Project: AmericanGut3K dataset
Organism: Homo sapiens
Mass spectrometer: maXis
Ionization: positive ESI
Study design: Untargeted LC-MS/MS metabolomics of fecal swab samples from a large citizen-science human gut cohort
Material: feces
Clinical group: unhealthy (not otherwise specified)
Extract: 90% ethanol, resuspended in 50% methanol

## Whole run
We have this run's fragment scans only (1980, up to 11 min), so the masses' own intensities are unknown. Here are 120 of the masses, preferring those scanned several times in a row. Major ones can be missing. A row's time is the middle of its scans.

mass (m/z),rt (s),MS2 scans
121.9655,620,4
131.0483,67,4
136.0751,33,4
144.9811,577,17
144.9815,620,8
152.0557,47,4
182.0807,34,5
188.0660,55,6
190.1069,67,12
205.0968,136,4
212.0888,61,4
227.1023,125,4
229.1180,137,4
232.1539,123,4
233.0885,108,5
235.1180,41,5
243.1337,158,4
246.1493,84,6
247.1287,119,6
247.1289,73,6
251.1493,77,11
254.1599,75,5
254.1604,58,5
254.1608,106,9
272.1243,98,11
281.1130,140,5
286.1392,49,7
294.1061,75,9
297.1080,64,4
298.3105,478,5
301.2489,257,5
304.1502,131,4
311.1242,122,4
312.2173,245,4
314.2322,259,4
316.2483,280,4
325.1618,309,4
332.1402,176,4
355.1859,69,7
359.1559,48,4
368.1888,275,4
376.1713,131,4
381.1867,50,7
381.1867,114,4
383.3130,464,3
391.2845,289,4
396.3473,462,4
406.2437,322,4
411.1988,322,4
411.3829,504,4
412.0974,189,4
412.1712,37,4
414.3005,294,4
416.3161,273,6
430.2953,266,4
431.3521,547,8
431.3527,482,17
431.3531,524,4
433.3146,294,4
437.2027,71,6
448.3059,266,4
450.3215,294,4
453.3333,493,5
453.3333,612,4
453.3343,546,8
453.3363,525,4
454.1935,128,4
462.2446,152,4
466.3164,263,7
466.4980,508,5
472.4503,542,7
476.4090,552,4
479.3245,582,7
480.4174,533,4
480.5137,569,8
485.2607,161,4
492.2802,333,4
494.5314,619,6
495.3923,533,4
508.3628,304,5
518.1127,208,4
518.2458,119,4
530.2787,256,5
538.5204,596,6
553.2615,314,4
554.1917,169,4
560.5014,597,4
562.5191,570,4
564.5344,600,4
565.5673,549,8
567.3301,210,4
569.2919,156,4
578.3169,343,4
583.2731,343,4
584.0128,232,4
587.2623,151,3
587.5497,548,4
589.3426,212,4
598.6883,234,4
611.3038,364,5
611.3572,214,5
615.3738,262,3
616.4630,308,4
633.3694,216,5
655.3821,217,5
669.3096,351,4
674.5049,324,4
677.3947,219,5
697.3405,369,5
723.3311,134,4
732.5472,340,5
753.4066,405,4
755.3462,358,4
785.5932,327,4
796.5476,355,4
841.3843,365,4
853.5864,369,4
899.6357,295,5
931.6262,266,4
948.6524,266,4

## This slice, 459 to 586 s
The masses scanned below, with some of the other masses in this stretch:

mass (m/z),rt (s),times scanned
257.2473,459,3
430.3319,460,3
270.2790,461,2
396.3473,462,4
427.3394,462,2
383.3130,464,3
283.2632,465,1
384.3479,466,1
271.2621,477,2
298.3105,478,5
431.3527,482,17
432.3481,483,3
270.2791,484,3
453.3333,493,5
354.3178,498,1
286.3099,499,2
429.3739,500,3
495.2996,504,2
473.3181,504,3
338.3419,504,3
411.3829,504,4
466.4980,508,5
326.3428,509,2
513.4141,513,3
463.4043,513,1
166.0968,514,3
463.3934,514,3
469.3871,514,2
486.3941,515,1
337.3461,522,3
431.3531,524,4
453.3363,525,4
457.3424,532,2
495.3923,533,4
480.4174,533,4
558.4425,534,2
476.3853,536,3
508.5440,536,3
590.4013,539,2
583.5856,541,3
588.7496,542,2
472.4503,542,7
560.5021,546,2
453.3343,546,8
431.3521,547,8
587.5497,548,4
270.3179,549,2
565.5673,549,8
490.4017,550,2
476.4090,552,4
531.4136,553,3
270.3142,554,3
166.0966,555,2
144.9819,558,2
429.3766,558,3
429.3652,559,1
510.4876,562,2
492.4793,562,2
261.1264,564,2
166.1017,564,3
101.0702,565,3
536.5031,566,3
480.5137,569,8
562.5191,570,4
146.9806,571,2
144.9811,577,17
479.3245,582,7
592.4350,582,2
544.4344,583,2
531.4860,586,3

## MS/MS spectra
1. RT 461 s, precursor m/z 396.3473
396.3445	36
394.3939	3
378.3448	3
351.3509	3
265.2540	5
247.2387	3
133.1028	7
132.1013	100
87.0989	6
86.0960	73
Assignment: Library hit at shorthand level: FA 18:1 amide of leucine | C24H45NO3 | [M+H]+. Class: N-acyl amide.
Fragment ions:
  86.0960: C5H12N+
  132.1013: C6H14NO2+
  396.3445: C24H46NO3+ precursor

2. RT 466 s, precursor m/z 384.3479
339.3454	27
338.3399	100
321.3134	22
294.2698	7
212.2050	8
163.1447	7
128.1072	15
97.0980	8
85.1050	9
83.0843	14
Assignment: The ion is C23H46NO3+. (p = 0.95).
Fragment ions:
  83.0843: C6H11+
  128.1072: C7H14NO+
  321.3134: C22H41O+
  338.3399: C22H44NO+

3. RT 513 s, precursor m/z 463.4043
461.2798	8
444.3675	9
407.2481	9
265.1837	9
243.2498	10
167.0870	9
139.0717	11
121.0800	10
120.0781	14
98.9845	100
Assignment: No confident match or formula.

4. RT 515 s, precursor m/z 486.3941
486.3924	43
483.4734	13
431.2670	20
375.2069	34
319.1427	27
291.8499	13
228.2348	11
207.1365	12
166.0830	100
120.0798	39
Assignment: Ion C31H52NO3+, likely [M+H]+ of C31H51NO3; structure open. Much of the strong signal is not assigned to this ion.

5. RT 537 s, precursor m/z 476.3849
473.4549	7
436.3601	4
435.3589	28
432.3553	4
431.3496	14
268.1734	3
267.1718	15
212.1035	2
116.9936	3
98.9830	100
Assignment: The ion is C26H55NO4P+. (p = 0.97).
Fragment ions:
  98.9830: H4O4P+
  267.1718: C12H28O4P+
  435.3589: C24H52O4P+

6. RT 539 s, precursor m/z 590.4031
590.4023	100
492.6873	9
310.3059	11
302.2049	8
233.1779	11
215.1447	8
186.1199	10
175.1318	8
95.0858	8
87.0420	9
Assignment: Best ion formula, uncertain: C32H57NNaO7+. This ion alone may not settle the call.

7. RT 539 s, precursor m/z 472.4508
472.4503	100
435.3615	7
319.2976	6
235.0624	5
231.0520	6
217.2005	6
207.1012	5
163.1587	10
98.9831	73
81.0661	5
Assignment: Best ion formula, uncertain: C32H58NO+. This ion alone may not settle the call.

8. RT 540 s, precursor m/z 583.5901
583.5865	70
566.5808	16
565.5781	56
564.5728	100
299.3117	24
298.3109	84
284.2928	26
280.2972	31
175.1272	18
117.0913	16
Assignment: Precursor loses H2O to 565.5781. By mass alone: 117.0913 C6H13O2+.

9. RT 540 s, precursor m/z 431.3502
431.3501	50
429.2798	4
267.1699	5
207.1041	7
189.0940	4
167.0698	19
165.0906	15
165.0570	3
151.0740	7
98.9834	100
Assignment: Best ion formula, uncertain: C28H47O3+. This scan alone may not settle the call. Much of the strong signal is not assigned to this ion.

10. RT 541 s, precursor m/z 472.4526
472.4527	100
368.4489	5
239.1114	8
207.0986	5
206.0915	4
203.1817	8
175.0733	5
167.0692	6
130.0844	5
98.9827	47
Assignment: Unknown.

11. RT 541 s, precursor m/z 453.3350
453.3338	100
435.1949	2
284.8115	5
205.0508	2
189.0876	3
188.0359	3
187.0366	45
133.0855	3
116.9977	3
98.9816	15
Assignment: The ion is C30H45O3+. This scan alone may not settle the call.

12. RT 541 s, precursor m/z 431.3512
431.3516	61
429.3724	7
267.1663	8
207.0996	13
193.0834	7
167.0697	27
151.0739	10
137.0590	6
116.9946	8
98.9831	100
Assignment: Best ion formula, uncertain: C28H47O3+. This scan alone may not settle the call.

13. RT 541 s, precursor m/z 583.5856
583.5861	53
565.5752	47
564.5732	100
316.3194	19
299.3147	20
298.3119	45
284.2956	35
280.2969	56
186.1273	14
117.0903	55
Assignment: The ion is C37H76NO3+. What was isolated is the M+1 isotope of that ion.

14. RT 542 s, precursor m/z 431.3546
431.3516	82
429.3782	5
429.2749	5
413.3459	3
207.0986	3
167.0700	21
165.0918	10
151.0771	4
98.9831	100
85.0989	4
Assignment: Best ion formula, uncertain: C28H47O3+. This scan alone may not settle the call.

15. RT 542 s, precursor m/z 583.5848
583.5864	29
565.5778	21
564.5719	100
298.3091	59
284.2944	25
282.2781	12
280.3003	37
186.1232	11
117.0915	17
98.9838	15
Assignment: Tentatively the lipid Cer 37:0;O2 (C37H75NO3, [M+H]+). What was isolated is the M+1 isotope of that ion. (p = 0.69)

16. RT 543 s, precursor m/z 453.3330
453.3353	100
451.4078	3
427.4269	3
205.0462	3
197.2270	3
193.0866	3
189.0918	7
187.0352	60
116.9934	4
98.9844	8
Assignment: Best ion formula, uncertain: C30H45O3+. This scan alone may not settle the call.

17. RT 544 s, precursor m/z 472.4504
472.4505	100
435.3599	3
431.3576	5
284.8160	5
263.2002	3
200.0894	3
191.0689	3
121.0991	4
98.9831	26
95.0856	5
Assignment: By mass alone: 95.0856 C7H11+.

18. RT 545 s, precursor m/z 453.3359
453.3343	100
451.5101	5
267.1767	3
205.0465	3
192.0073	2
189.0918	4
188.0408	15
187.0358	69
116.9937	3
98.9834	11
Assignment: The ion is C30H45O3+. This scan alone may not settle the call.

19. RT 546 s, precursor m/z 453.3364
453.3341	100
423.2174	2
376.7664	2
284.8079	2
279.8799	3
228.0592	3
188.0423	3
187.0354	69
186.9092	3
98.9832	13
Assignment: The ion is C30H45O3+. This scan alone may not settle the call.

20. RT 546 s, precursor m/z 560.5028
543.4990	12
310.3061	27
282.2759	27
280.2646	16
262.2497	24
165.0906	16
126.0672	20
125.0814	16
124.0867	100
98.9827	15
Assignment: Tentatively the lipid Cer 36:4;O2 (C36H65NO3, [M+H]+). This scan alone may not settle the call. (p = 0.58).
Fragment ions:
  165.0906: C10H13O2+
  543.4990: C36H65NO2+•

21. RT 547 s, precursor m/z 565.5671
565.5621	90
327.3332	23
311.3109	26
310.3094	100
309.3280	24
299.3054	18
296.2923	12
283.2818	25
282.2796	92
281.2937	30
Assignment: [M+H]+ of C36H72N2O2; probably N-[2-(hexadecanoylamino)ethyl]octadecanamide, CCCCCCCCCCCCCCCCCC(=O)NCCNC(=O)CCCCCCCCCCCCCCC or a near isomer. (p = 0.71).
Fragment ions:
  281.2937: C18H37N2+
  282.2796: C18H36NO+
  296.2923: C19H38NO+
  299.3054: C18H39N2O+
  310.3094: C20H40NO+
  565.5621: C36H73N2O2+ precursor

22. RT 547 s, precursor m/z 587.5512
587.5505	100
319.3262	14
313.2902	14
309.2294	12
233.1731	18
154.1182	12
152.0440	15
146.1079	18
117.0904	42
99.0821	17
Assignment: Appears at about the same time as scan 21, and together they fit one molecule, C36H72N2O2, as [M+H]+ there and [M+Na]+ here. Without that clue: By mass alone: 152.0440 C6H6N3O2+.

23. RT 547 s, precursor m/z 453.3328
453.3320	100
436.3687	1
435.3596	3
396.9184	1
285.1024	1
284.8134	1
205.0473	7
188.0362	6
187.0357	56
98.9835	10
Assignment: Best ion formula, uncertain: C23H50O6P+. This scan alone may not settle the call. (p = 0.79).
Fragment ions:
  98.9835: H4O4P+
  187.0357: C4H12O6P+
  453.3320: C23H50O6P+ precursor
Structure candidates for C23H49O6P [M+H]+, most likely first:
  2,3-dihydroxypropyl icosyl hydrogen phosphate, CCCCCCCCCCCCCCCCCCCCOP(=O)(O)OCC(O)CO (0.08)
  CC(C)(CCCCCO)CCCCOCCCCC(C)(C)CCCCOP(=O)(O)O (0.03)
  not listed (0.89)

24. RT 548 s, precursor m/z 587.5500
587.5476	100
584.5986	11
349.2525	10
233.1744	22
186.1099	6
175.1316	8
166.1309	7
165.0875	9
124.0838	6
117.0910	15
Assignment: Elutes with scan 21, and together they fit one molecule, C36H72N2O2, as [M+H]+ there and [M+Na]+ here. That would make the ion C36H72N2NaO2+.

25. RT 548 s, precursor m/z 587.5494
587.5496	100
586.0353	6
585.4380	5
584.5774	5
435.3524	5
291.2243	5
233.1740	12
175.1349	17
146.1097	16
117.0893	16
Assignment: Comes out with scan 21, and the two masses fit one molecule, C36H72N2O2, as [M+H]+ there and [M+Na]+ here. So this ion is probably C36H72N2NaO2+.

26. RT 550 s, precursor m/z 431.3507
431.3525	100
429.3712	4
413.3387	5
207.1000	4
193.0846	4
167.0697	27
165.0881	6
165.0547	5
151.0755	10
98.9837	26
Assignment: Best ion formula, uncertain: C28H47O3+. This scan alone may not settle the call. (p = 0.82).
Fragment ions:
  151.0755: C9H11O2+
  165.0547: C9H9O3+
  167.0697: C9H11O3+
  193.0846: C11H13O3+
  207.1000: C12H15O3+
  413.3387: C28H45O2+
  431.3525: C28H47O3+ precursor

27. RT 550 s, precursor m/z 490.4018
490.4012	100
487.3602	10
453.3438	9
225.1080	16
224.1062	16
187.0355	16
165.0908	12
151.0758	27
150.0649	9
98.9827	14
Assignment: Unknown.

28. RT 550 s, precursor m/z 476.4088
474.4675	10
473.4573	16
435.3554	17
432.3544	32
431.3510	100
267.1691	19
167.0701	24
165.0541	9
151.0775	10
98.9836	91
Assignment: Best ion formula, uncertain: C30H54NO3+. This scan alone may not settle the call. Much of the strong signal is not assigned to this ion.

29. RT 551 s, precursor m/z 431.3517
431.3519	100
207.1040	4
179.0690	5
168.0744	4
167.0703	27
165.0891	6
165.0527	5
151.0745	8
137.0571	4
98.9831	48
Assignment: Best ion formula, uncertain: C28H47O3+. This scan alone may not settle the call.

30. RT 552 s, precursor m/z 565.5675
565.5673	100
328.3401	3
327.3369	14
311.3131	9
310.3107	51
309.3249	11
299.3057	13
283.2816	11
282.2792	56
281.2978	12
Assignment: [M+H]+ of C36H72N2O2; probably N-[2-(hexadecanoylamino)ethyl]octadecanamide, CCCCCCCCCCCCCCCCCC(=O)NCCNC(=O)CCCCCCCCCCCCCCC or a near isomer. (p = 0.73). Class: Fatty Acyls.
Fragment ions:
  282.2792: C18H36NO+
  299.3057: C18H39N2O+
  309.3249: C20H41N2+
  310.3107: C20H40NO+
  327.3369: C20H43N2O+
  565.5673: C36H73N2O2+ precursor

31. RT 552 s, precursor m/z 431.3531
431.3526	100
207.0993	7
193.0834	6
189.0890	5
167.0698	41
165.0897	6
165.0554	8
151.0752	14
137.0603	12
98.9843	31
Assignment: Best ion formula, uncertain: C28H47O3+. This scan alone may not settle the call.

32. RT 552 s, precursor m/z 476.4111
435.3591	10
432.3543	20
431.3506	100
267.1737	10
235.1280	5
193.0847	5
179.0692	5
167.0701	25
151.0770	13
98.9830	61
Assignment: Best ion formula, uncertain: C30H54NO3+. This scan alone may not settle the call. (p = 0.80).
Fragment ions:
  167.0701: C9H11O3+
  179.0692: C10H11O3+
  193.0847: C11H13O3+
  431.3506: C28H47O3+

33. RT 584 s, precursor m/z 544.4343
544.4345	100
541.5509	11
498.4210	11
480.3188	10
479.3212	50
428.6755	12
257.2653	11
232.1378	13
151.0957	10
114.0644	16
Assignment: Best ion formula, uncertain: C34H58NO4+. This scan alone may not settle the call. Much of the strong signal is not assigned to this ion.

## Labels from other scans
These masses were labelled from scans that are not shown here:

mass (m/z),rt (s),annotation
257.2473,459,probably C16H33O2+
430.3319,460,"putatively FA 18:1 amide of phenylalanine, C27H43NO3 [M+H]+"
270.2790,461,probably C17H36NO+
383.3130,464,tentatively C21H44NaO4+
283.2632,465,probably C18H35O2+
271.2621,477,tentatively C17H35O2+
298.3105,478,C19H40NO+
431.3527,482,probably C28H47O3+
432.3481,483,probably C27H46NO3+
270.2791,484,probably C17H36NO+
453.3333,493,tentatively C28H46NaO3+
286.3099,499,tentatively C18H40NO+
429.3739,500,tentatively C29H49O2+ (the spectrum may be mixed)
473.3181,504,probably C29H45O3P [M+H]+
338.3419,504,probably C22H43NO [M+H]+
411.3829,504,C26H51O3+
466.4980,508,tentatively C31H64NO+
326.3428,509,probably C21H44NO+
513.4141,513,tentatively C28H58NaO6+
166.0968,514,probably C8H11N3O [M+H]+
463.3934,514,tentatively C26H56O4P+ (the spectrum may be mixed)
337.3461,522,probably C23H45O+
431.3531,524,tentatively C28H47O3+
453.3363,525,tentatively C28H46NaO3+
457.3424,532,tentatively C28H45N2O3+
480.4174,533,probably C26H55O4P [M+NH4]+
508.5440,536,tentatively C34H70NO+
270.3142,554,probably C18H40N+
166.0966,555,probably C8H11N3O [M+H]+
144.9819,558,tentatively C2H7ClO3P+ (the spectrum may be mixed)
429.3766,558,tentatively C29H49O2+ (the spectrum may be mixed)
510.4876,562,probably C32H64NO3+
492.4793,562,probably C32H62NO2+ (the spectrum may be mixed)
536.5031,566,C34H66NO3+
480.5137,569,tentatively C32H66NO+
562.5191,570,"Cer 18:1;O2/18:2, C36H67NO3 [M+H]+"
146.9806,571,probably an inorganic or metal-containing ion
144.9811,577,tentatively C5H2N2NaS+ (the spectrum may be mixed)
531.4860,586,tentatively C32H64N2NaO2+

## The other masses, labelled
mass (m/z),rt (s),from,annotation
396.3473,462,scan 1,"putatively FA 18:1 amide of leucine, C24H45NO3 [M+H]+"
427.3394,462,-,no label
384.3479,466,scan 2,C23H46NO3+
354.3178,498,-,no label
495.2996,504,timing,probably [M+Na]+ of the molecule that gives 473.3181 (C29H45O3P)
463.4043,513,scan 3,no label
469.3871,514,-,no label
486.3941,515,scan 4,probably C31H51NO3 [M+H]+ (the spectrum may be mixed)
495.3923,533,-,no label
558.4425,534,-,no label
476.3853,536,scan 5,C26H55NO4P+
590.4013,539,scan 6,tentatively C32H57NNaO7+
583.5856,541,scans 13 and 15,perhaps an isotope peak of C37H76NO3+
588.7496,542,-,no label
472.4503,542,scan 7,tentatively C32H58NO+
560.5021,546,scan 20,"tentatively Cer 36:4;O2, C36H65NO3 [M+H]+"
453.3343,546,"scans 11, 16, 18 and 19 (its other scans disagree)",probably C30H45O3+
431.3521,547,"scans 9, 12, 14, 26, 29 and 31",tentatively C28H47O3+ (the spectrum may be mixed)
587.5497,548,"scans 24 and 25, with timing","probably [M+Na]+ of the molecule that gives 565.5673 (likely N-[2-(hexadecanoylamino)ethyl]octadecanamide or an isomer), usually a lab contaminant"
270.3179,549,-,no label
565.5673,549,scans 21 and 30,"likely N-[2-(hexadecanoylamino)ethyl]octadecanamide or an isomer, C36H72N2O2 [M+H]+, usually a lab contaminant"
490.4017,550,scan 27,no label
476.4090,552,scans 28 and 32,tentatively C30H54NO3+ (the spectrum may be mixed)
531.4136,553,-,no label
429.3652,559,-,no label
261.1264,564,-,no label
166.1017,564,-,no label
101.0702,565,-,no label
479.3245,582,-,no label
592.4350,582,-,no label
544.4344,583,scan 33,tentatively C34H58NO4+ (the spectrum may be mixed)

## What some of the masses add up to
- At 504 s, 2 masses probably come from one molecule, C29H45O3P: 473.3181 [M+H]+ and 495.2996 [M+Na]+.
- At 549 s, 2 masses probably come from one molecule, likely N-[2-(hexadecanoylamino)ethyl]octadecanamide or an isomer (C36H72N2O2), usually a lab contaminant: 565.5673 [M+H]+ and 587.5497 [M+Na]+.